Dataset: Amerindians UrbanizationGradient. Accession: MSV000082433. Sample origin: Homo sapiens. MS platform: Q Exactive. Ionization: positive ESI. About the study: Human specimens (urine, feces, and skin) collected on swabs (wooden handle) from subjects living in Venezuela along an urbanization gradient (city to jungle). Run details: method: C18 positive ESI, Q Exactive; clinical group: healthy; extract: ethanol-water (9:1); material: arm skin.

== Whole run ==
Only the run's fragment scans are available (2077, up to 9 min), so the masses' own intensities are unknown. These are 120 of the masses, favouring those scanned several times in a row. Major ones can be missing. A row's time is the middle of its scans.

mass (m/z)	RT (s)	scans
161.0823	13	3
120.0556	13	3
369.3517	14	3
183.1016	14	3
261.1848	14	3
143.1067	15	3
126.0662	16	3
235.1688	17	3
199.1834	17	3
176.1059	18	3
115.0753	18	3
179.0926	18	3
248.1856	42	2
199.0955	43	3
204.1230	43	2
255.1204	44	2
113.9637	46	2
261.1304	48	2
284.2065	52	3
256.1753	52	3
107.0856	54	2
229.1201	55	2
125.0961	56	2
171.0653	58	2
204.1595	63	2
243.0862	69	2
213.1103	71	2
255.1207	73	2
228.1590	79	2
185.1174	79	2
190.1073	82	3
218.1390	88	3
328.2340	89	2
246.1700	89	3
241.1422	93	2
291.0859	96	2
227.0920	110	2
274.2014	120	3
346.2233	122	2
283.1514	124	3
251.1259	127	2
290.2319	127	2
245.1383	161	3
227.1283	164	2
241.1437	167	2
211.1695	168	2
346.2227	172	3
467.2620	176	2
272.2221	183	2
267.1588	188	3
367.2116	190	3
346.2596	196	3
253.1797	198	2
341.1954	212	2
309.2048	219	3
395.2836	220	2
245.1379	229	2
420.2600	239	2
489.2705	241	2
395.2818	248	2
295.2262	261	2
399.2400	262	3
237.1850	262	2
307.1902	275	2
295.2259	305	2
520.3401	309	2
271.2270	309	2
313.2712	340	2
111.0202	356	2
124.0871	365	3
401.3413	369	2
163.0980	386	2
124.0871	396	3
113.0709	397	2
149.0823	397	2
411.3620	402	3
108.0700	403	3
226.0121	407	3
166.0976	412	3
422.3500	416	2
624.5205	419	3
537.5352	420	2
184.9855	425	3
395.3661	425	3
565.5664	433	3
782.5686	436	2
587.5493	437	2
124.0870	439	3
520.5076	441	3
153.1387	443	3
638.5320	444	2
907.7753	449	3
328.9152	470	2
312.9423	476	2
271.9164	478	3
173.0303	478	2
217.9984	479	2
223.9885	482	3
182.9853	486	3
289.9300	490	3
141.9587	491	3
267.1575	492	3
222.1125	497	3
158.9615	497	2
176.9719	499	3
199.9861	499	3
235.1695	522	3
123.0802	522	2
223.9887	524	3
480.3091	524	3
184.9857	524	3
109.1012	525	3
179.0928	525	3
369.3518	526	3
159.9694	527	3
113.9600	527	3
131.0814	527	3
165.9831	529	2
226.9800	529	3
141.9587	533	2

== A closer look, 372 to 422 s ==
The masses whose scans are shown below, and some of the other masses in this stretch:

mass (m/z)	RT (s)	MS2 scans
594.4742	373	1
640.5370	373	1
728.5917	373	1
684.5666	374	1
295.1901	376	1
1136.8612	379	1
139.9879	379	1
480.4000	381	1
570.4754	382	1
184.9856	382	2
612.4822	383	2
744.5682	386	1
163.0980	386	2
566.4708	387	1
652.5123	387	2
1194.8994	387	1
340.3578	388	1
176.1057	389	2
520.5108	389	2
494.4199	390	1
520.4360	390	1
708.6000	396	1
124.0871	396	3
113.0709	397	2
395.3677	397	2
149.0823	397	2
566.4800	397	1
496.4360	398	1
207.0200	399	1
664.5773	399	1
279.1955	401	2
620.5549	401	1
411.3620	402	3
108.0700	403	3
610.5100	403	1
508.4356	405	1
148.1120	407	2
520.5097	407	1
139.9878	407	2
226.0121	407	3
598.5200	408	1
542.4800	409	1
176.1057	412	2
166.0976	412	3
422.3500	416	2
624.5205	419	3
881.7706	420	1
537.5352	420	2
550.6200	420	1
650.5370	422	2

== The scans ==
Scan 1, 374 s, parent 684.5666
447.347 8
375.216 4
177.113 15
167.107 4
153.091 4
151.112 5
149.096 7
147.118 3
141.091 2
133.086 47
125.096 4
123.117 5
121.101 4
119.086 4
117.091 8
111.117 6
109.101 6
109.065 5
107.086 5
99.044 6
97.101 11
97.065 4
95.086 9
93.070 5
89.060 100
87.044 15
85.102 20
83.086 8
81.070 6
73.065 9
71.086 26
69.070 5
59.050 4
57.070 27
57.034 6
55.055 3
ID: Tentatively CCCCCCCCCCCCCCCCCCOCCOCCOCCOCCOCCOCCOCCOCCOCCO or a related isomer (C36H74O10, [M+NH4]+). Likely class: Organooxygen compounds.
Peak assignments: 57.034: C3H5O+; 57.070: C4H9+; 59.050: C3H7O+; 69.070: C5H9+; 71.086: C5H11+; 73.065: C4H9O+; 81.070: C6H9+; 83.086: C6H11+; 85.102: C6H13+; 87.044: C4H7O2+; 93.070: C7H9+; 95.086: C7H11+; 97.101: C7H13+; 99.044: C5H7O2+; 107.086: C8H11+; 109.065: C7H9O+; 109.101: C8H13+; 111.117: C8H15+; 117.091: C6H13O2+; 123.117: C9H15+; 149.096: C10H13O+; 151.112: C10H15O+; 153.091: C9H13O2+; 167.107: C10H15O2+

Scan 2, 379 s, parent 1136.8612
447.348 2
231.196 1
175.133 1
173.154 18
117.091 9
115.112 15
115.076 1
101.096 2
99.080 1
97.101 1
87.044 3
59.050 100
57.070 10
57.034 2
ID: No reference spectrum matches. No formula scored well. Small ions: 173.154 C10H21O2+, 117.091 C6H13O2+, 115.112 C7H15O+, 59.050 C3H7O+, 57.070 C4H9+.

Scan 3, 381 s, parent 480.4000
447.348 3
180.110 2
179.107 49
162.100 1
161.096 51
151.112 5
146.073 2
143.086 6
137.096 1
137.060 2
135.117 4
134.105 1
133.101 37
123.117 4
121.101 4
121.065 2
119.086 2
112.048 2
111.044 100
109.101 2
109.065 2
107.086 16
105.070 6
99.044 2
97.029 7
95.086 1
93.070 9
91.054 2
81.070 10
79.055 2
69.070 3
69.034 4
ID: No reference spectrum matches. No formula scored well. Small ions: 151.112 C10H15O+, 143.086 C11H11+, 111.044 C6H7O2+, 107.086 C8H11+, 105.070 C8H9+, 97.029 C5H5O2+, 93.070 C7H9+, 81.070 C6H9+.

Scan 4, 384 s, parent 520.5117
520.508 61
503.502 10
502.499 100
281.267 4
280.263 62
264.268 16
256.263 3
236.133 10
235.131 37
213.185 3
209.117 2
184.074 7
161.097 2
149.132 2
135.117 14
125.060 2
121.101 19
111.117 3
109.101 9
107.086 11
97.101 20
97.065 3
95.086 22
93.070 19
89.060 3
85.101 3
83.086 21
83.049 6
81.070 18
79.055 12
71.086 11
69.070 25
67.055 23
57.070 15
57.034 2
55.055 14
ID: Likely formula C34H67NO3 ([M+H-H2O]+, ion C34H66NO2+).
Peak assignments: 55.055: C4H7+; 57.070: C4H9+; 67.055: C5H7+; 69.070: C5H9+; 71.086: C5H11+; 79.055: C6H7+; 81.070: C6H9+; 83.049: C5H7O+; 83.086: C6H11+; 93.070: C7H9+; 95.086: C7H11+; 97.101: C7H13+; 107.086: C8H11+; 109.101: C8H13+; 135.117: C10H15+; 264.268: C18H34N+; 280.263: C18H34NO+; 502.499: C34H64NO+ loss of H2O; 520.508: C34H66NO2+ precursor

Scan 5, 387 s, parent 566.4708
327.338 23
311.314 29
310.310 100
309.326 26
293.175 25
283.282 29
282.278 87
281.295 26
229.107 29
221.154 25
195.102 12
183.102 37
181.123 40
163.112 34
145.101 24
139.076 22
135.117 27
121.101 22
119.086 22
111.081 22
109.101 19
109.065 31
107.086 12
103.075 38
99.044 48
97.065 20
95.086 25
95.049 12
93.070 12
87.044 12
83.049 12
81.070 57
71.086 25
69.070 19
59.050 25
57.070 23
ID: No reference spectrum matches. No formula scored well. Small ions: 163.112 C11H15O+, 145.101 C11H13+, 135.117 C10H15+, 119.086 C9H11+, 111.081 C7H11O+, 109.101 C8H13+, 109.065 C7H9O+, 107.086 C8H11+, 97.065 C6H9O+, 95.086 C7H11+, 95.049 C6H7O+, 93.070 C7H9+, 87.044 C4H7O2+, 83.049 C5H7O+, 81.070 C6H9+, 71.086 C5H11+, 69.070 C5H9+, 59.050 C3H7O+, 57.070 C4H9+.

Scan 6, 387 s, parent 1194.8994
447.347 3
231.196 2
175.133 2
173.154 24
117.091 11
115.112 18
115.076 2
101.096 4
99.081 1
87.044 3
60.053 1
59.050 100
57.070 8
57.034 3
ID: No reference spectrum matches. No formula scored well. Small ions: 173.154 C10H21O2+, 117.091 C6H13O2+, 115.112 C7H15O+, 59.050 C3H7O+, 57.070 C4H9+.

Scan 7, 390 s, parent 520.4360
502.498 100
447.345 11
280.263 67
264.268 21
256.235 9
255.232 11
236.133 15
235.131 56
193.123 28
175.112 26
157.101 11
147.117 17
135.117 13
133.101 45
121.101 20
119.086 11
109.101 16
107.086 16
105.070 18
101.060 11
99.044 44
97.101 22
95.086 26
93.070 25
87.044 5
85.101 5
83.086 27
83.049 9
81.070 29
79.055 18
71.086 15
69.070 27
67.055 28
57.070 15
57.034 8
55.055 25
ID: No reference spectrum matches. No formula scored well. Small ions: 157.101 C12H13+, 147.117 C11H15+, 135.117 C10H15+, 119.086 C9H11+, 109.101 C8H13+, 107.086 C8H11+, 105.070 C8H9+, 99.044 C5H7O2+, 97.101 C7H13+, 95.086 C7H11+, 93.070 C7H9+, 87.044 C4H7O2+, 85.101 C6H13+, 83.086 C6H11+, 83.049 C5H7O+, 81.070 C6H9+, 79.055 C6H7+, 71.086 C5H11+, 69.070 C5H9+, 67.055 C5H7+, 57.070 C4H9+, 57.034 C3H5O+, 55.055 C4H7+.

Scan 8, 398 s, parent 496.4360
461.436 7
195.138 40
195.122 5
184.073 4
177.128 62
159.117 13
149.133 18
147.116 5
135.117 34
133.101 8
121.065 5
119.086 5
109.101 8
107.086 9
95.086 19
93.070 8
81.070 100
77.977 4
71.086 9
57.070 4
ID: Best ion formula, uncertain: C30H58NO4+.
Peak assignments: 57.070: C4H9+; 71.086: C5H11+; 81.070: C6H9+; 93.070: C7H9+; 95.086: C7H11+; 107.086: C8H11+; 109.101: C8H13+; 119.086: C9H11+; 121.065: C8H9O+; 135.117: C10H15+; 149.133: C11H17+; 159.117: C12H15+; 177.128: C12H17O+; 195.138: C12H19O2+

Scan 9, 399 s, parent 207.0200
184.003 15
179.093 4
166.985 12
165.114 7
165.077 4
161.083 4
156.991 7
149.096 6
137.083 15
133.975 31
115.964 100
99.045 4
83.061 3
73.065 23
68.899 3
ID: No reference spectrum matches. No formula scored well.

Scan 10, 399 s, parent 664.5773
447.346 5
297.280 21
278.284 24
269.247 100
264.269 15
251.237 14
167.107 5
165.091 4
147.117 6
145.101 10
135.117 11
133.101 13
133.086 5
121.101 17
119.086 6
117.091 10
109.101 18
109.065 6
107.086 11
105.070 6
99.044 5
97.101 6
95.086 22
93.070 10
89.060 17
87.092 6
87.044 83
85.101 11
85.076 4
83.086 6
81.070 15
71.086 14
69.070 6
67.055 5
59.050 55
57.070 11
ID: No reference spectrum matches. Candidate ion formulas, none certain: C43H74N3O2+ 0.15. Small ions: 147.117 C11H15+, 145.101 C11H13+, 135.117 C10H15+, 119.086 C9H11+, 109.101 C8H13+, 109.065 C7H9O+, 107.086 C8H11+, 105.070 C8H9+, 97.101 C7H13+, 95.086 C7H11+, 93.070 C7H9+, 89.060 C4H9O2+, 87.092 C4H11N2+, 87.044 C4H7O2+, 85.101 C6H13+, 83.086 C6H11+, 81.070 C6H9+, 71.086 C5H11+, 69.070 C5H9+, 59.050 C3H7O+, 57.070 C4H9+.

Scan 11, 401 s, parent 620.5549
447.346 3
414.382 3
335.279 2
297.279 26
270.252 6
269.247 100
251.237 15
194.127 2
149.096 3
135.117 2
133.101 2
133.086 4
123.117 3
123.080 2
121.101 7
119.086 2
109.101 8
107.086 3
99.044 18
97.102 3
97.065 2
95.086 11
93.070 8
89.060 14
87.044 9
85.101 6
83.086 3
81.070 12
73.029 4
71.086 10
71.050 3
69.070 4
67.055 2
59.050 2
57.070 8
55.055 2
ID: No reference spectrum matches. No formula scored well. Small ions: 109.101 C8H13+, 99.044 C5H7O2+, 95.086 C7H11+, 93.070 C7H9+, 89.060 C4H9O2+, 87.044 C4H7O2+, 85.101 C6H13+, 81.070 C6H9+, 71.086 C5H11+, 57.070 C4H9+.

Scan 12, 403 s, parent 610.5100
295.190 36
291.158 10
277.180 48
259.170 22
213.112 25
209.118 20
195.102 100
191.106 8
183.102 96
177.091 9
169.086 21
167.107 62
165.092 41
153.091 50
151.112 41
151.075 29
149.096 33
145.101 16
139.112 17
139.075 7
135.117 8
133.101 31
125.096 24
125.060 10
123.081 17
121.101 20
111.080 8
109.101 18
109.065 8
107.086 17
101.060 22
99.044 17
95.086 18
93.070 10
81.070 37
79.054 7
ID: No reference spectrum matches. No formula scored well. Small ions: 165.092 C10H13O2+, 145.101 C11H13+, 139.112 C9H15O+, 135.117 C10H15+, 125.060 C7H9O2+, 109.101 C8H13+, 109.065 C7H9O+, 107.086 C8H11+, 101.060 C5H9O2+, 99.044 C5H7O2+, 95.086 C7H11+, 93.070 C7H9+, 81.070 C6H9+, 79.054 C6H7+.

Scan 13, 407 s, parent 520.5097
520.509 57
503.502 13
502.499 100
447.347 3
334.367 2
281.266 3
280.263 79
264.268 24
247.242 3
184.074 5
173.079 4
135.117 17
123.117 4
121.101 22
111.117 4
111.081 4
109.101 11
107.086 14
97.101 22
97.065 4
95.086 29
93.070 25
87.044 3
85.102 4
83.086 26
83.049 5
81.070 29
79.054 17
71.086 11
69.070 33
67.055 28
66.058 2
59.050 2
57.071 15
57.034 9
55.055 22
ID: Likely formula C34H67NO3 ([M+H-H2O]+, ion C34H66NO2+).
Peak assignments: 55.055: C4H7+; 57.034: C3H5O+; 57.071: C4H9+; 67.055: C5H7+; 69.070: C5H9+; 71.086: C5H11+; 79.054: C6H7+; 81.070: C6H9+; 83.049: C5H7O+; 83.086: C6H11+; 85.102: C6H13+; 93.070: C7H9+; 95.086: C7H11+; 97.101: C7H13+; 107.086: C8H11+; 109.101: C8H13+; 111.117: C8H15+; 123.117: C9H15+; 135.117: C10H15+; 264.268: C18H34N+; 280.263: C18H34NO+; 502.499: C34H64NO+ loss of H2O; 520.509: C34H66NO2+ precursor

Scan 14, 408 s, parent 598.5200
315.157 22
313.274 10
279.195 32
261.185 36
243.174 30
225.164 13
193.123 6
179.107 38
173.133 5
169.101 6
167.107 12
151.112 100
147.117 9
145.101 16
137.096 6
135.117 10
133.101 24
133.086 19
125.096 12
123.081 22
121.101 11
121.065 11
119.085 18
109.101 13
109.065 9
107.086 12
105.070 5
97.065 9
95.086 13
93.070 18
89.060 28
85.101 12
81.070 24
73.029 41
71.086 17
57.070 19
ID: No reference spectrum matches. No formula scored well. Small ions: 173.133 C13H17+, 169.101 C13H13+, 151.112 C10H15O+, 147.117 C11H15+, 145.101 C11H13+, 135.117 C10H15+, 121.065 C8H9O+, 119.085 C9H11+, 109.101 C8H13+, 109.065 C7H9O+, 107.086 C8H11+, 105.070 C8H9+, 97.065 C6H9O+, 95.086 C7H11+, 93.070 C7H9+, 89.060 C4H9O2+, 85.101 C6H13+, 81.070 C6H9+, 73.029 C3H5O2+, 71.086 C5H11+, 57.070 C4H9+.

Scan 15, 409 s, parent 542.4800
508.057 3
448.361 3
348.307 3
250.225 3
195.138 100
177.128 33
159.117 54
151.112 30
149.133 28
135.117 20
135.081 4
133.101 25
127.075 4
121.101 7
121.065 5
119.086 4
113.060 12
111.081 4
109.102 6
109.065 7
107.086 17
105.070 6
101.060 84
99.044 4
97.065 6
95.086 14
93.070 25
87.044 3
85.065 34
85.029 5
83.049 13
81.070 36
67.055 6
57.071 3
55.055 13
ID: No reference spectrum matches. Candidate ion formulas, none certain: C32H64NO5+ 0.62. If right, neutral C32H60O5, [M+NH4]+. If C32H64NO5+: fragment formulas: 195.138 C12H19O2+, 177.128 C12H17O+, 159.117 C12H15+, 151.112 C10H15O+, 149.133 C11H17+, 135.117 C10H15+, 121.065 C8H9O+, 113.060 C6H9O2+, 111.081 C7H11O+, 109.102 C8H13+, 109.065 C7H9O+, 107.086 C8H11+, 105.070 C8H9+, 101.060 C5H9O2+, 97.065 C6H9O+, 95.086 C7H11+, 93.070 C7H9+, 85.065 C5H9O+, 85.029 C4H5O2+, 83.049 C5H7O+, 81.070 C6H9+, 67.055 C5H7+, 55.055 C4H7+.

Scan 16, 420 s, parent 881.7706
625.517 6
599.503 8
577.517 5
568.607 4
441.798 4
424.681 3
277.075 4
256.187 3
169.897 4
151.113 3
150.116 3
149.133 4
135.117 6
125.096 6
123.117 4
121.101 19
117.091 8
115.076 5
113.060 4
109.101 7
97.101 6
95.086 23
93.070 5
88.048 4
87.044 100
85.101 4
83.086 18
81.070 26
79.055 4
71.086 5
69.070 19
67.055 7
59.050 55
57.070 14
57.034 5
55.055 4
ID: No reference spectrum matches. No formula scored well. Small ions: 135.117 C10H15+, 109.101 C8H13+, 97.101 C7H13+, 95.086 C7H11+, 87.044 C4H7O2+, 83.086 C6H11+, 81.070 C6H9+, 69.070 C5H9+, 67.055 C5H7+, 59.050 C3H7O+, 57.070 C4H9+.

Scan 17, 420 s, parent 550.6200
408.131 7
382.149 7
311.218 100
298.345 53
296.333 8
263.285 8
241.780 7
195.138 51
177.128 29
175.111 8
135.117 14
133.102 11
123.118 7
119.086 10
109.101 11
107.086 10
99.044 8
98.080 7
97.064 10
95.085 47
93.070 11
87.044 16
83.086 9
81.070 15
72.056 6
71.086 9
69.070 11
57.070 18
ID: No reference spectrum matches. No formula scored well. Small ions: 135.117 C10H15+, 123.118 C9H15+, 119.086 C9H11+, 109.101 C8H13+, 107.086 C8H11+, 99.044 C5H7O2+, 95.085 C7H11+, 93.070 C7H9+, 87.044 C4H7O2+, 83.086 C6H11+, 81.070 C6H9+, 72.056 C2H6N3+, 71.086 C5H11+, 69.070 C5H9+, 57.070 C4H9+.

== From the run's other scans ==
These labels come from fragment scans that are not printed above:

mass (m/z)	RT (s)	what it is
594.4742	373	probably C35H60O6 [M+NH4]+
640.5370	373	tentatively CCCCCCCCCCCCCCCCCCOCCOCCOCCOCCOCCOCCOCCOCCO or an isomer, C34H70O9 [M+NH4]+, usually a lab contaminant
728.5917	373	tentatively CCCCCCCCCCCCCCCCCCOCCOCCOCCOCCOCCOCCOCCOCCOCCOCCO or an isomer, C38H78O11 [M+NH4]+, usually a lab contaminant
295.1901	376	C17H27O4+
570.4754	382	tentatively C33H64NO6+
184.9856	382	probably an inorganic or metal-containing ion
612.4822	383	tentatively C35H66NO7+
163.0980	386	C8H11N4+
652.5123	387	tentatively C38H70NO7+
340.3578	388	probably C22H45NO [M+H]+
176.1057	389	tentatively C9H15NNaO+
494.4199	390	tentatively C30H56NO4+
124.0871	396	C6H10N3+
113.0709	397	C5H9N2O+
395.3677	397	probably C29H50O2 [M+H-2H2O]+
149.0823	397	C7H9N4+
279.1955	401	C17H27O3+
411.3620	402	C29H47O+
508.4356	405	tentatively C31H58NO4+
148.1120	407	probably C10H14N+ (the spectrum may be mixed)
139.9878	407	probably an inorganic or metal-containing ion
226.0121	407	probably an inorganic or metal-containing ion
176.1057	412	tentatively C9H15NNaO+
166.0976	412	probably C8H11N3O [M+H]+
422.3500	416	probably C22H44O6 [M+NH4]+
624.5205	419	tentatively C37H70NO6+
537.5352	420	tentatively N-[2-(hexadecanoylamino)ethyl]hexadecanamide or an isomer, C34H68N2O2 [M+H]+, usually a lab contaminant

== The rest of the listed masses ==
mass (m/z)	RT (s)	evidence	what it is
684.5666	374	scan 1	tentatively CCCCCCCCCCCCCCCCCCOCCOCCOCCOCCOCCOCCOCCOCCOCCO or an isomer, C36H74O10 [M+NH4]+, usually a lab contaminant
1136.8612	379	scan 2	unlabelled
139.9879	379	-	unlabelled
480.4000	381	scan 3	unlabelled
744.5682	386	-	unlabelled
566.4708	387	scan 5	unlabelled
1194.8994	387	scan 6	unlabelled
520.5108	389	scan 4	probably C34H67NO3 [M+H-H2O]+
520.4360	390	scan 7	unlabelled
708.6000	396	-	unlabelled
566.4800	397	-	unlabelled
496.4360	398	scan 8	tentatively C30H58NO4+
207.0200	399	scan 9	unlabelled
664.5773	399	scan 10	unlabelled
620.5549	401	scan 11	unlabelled
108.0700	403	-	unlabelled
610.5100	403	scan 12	unlabelled
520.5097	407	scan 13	probably C34H67NO3 [M+H-H2O]+
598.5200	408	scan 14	unlabelled
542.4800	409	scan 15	unlabelled
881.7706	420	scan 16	unlabelled
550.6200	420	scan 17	unlabelled
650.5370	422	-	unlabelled